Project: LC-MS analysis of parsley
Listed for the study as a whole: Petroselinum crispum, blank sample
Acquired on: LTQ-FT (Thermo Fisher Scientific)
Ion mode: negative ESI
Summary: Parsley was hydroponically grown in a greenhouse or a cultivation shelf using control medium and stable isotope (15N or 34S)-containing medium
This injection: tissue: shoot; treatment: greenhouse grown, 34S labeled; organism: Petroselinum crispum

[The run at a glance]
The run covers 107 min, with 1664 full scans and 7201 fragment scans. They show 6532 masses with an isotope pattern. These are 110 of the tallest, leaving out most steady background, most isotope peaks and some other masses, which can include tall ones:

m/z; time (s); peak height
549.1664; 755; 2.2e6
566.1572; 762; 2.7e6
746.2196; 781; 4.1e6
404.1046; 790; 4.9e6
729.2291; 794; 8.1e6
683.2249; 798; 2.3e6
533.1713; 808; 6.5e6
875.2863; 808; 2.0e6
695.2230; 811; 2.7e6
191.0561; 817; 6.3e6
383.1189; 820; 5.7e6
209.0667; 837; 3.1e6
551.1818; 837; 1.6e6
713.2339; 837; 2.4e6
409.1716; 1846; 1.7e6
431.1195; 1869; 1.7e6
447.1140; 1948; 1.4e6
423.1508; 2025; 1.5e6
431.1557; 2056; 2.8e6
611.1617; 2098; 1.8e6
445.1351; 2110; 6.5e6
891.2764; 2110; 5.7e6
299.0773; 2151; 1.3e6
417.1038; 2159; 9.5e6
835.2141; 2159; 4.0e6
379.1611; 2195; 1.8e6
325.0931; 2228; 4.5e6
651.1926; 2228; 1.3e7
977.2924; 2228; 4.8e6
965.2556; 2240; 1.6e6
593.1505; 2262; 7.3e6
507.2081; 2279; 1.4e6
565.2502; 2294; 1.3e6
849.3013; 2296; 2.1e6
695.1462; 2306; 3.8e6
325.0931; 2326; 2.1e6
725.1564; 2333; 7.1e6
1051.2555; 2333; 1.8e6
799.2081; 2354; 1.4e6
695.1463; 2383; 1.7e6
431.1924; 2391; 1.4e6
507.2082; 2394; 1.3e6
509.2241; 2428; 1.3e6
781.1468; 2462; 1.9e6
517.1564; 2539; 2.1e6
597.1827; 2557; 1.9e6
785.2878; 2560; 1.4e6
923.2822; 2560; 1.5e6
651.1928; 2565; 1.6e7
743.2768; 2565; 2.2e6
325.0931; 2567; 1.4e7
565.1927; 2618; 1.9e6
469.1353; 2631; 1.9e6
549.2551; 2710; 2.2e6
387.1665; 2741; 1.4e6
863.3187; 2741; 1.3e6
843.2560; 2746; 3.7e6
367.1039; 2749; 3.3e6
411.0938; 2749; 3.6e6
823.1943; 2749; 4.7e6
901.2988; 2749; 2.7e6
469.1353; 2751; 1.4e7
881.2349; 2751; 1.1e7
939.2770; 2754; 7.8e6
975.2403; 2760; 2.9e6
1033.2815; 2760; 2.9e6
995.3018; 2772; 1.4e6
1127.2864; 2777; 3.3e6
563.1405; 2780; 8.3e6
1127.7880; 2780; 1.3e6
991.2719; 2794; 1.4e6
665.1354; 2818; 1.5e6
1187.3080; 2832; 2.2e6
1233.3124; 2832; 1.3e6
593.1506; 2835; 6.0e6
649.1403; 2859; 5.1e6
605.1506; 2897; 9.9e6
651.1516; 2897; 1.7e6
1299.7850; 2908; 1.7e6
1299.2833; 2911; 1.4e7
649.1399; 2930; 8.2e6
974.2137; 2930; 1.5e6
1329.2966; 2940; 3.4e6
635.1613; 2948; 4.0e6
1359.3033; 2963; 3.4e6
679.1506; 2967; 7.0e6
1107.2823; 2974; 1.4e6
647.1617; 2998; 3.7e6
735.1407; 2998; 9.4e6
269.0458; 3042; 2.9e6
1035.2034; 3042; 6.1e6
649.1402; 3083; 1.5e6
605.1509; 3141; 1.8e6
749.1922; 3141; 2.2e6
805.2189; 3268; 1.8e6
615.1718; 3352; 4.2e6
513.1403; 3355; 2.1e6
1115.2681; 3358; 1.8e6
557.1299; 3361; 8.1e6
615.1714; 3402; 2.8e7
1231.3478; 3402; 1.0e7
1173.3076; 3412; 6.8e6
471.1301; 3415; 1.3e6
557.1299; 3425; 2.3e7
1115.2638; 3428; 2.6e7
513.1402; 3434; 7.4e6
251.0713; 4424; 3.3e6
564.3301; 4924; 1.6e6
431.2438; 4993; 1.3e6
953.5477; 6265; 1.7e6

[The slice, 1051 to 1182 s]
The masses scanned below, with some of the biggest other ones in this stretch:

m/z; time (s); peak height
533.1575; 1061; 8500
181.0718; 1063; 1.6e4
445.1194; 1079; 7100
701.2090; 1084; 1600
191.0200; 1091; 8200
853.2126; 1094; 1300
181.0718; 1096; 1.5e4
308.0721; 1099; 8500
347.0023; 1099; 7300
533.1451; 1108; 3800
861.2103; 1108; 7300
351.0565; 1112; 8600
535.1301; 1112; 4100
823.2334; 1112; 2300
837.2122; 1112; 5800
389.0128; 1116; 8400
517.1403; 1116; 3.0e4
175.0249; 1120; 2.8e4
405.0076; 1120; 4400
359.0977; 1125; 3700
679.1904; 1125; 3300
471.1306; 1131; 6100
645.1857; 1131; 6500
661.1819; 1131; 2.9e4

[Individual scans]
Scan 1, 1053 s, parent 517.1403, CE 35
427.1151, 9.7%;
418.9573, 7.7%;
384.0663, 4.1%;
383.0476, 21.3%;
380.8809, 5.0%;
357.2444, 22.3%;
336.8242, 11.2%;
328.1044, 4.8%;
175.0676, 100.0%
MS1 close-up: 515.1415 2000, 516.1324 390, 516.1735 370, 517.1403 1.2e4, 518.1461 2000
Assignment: Best ion formula, uncertain: C18H29O17-. This scan alone may not settle the call. Much of the strong signal is not assigned to this ion.

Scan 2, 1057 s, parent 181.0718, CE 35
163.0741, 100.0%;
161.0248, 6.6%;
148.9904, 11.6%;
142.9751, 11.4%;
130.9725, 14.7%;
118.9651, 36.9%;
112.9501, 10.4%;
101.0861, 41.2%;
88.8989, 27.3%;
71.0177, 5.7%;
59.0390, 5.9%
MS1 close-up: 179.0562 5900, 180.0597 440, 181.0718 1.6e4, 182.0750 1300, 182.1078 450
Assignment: Best ion formula, uncertain: C6H13O6-. Much of the strong signal is not assigned to this ion.

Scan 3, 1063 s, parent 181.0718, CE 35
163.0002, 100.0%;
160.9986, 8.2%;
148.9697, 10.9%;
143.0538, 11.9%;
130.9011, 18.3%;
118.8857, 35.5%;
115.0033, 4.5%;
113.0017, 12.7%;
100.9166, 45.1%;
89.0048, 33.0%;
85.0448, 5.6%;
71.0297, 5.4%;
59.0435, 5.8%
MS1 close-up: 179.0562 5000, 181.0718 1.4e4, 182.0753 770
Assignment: Best ion formula, uncertain: C6H13O6-. Much of the strong signal is not assigned to this ion.

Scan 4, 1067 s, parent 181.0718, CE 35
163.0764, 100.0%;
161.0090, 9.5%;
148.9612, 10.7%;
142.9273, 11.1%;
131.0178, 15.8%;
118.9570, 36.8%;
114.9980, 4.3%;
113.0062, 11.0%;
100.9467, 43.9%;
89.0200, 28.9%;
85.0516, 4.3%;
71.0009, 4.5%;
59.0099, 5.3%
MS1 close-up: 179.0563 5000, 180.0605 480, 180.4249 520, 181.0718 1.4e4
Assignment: Best ion formula, uncertain: C6H13O6-. Much of the strong signal is not assigned to this ion.

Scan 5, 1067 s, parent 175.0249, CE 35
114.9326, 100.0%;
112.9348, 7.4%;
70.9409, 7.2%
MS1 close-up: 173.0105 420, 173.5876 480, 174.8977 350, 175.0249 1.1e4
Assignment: Reads as inorganic or metal-containing ion. This scan alone may not settle the call. (p = 0.78)

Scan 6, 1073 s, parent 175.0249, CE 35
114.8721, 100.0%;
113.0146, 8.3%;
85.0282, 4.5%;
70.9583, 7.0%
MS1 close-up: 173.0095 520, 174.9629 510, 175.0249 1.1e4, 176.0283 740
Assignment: Reads as inorganic or metal-containing ion. This scan alone may not settle the call. (p = 0.78)

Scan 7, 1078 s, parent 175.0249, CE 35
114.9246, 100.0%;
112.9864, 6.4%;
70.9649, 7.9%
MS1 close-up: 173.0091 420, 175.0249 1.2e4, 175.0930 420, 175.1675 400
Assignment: Best ion formula, uncertain: C6H7O6-. Much of the strong signal is not assigned to this ion.

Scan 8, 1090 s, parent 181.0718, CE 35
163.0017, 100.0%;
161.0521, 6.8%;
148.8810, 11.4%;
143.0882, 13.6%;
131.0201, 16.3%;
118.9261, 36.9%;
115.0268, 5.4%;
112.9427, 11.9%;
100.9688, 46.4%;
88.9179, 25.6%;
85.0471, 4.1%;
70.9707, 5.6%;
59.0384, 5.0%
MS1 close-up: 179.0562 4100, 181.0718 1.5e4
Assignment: Best ion formula, uncertain: C6H13O6-. Much of the strong signal is not assigned to this ion.

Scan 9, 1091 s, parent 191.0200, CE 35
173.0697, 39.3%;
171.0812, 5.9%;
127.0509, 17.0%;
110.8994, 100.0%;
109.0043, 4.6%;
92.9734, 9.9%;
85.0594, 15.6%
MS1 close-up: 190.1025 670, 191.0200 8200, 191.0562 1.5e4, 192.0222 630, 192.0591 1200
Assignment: Best ion formula, uncertain: C6H7O7-. This scan alone may not settle the call. Much of the strong signal is not assigned to this ion. The spectrum may be mixed.

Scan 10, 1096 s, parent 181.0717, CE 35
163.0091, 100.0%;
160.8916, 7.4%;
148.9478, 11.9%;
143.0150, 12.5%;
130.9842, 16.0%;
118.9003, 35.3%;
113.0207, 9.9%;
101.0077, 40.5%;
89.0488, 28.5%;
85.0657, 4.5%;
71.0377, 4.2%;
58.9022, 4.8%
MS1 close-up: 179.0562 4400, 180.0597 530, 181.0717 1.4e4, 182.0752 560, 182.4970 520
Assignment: Best ion formula, uncertain: C6H13O6-. Much of the strong signal is not assigned to this ion.

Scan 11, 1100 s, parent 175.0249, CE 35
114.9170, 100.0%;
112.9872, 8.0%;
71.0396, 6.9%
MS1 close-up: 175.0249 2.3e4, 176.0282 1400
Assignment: Reads as inorganic or metal-containing ion. (p = 0.80)

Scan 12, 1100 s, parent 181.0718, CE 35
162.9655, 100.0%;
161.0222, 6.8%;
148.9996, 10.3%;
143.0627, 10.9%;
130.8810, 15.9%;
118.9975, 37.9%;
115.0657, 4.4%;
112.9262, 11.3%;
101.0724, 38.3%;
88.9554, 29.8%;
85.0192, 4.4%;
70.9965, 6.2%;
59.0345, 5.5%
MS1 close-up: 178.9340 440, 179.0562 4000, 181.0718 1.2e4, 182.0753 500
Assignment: Best ion formula, uncertain: C6H13O6-. Much of the strong signal is not assigned to this ion.

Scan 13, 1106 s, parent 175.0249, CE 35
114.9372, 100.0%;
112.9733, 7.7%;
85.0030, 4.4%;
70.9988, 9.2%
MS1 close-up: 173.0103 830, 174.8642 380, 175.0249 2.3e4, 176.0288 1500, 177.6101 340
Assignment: Best ion formula, uncertain: C6H7O6-. Much of the strong signal is not assigned to this ion.

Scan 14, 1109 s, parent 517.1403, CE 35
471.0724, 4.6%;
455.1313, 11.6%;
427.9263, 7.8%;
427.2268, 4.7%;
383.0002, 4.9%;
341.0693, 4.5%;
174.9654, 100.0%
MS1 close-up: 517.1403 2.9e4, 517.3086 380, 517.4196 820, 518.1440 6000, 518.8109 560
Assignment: Best ion formula, uncertain: C18H29O17-. This scan alone may not settle the call. Much of the strong signal is not assigned to this ion.

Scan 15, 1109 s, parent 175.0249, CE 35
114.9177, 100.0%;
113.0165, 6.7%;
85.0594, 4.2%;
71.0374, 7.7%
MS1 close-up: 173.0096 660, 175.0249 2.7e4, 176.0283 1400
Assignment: Best ion formula, uncertain: C6H7O6-. Much of the strong signal is not assigned to this ion.

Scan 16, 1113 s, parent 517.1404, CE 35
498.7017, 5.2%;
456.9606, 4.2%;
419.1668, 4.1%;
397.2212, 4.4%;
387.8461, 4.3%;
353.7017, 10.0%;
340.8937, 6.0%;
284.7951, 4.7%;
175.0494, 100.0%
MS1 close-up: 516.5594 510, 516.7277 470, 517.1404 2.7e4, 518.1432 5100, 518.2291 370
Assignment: Best ion formula, uncertain: C18H29O17-. This scan alone may not settle the call. Much of the strong signal is not assigned to this ion.

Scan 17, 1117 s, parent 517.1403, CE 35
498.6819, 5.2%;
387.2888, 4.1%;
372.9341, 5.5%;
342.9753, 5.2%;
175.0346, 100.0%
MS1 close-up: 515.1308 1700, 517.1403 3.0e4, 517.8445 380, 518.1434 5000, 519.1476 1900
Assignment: Best ion formula, uncertain: C18H29O17-. This scan alone may not settle the call. Much of the strong signal is not assigned to this ion.

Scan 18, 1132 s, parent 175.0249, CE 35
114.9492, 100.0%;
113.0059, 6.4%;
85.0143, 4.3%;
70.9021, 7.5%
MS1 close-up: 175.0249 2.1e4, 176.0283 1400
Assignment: Reads as inorganic or metal-containing ion. This scan alone may not settle the call. (p = 0.78)

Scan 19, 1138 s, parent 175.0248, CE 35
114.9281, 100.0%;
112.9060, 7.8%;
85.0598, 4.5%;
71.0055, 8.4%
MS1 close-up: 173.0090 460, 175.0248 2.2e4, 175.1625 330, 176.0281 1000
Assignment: Best ion formula, uncertain: C6H7O6-. Much of the strong signal is not assigned to this ion.

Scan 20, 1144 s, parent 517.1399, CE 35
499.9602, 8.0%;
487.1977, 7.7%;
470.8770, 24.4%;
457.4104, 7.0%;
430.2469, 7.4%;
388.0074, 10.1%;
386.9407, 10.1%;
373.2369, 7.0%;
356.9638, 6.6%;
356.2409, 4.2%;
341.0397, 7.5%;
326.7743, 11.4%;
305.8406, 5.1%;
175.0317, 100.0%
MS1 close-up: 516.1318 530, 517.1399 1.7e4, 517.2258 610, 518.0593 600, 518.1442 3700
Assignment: Candidate ion formulas, none certain: C23H25N4O8S- 0.09.

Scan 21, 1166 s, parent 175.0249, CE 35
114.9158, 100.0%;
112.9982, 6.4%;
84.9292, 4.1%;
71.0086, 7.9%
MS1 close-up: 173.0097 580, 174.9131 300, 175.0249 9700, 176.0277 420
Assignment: Reads as inorganic or metal-containing ion. This scan alone may not settle the call. (p = 0.78)

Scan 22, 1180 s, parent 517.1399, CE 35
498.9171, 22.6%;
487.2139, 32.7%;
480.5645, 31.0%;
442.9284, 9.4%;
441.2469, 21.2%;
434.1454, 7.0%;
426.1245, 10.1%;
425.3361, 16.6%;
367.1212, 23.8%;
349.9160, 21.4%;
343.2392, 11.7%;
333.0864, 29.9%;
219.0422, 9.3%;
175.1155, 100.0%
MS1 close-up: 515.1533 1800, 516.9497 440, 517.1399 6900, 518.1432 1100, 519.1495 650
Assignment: Best ion formula, uncertain: C18H29O17-. This scan alone may not settle the call. Much of the strong signal is not assigned to this ion.

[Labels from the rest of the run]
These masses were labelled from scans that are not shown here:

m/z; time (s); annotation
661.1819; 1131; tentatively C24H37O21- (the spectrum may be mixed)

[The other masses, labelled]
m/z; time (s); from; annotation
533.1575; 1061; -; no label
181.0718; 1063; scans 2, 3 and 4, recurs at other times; tentatively C6H13O6- (the spectrum may be mixed) (perhaps background, or a peak's tail)
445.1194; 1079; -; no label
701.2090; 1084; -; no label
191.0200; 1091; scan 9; tentatively C6H7O7- (the spectrum may be mixed)
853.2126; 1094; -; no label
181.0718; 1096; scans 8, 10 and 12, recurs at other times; tentatively C6H13O6- (the spectrum may be mixed) (perhaps background, or a peak's tail)
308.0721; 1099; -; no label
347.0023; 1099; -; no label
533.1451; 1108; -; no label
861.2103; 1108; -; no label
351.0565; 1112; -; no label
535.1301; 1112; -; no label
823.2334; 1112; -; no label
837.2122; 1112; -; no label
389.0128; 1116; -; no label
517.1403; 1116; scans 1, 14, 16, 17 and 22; tentatively C18H29O17- (the spectrum may be mixed)
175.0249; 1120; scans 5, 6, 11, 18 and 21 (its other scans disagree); probably an inorganic or metal-containing ion
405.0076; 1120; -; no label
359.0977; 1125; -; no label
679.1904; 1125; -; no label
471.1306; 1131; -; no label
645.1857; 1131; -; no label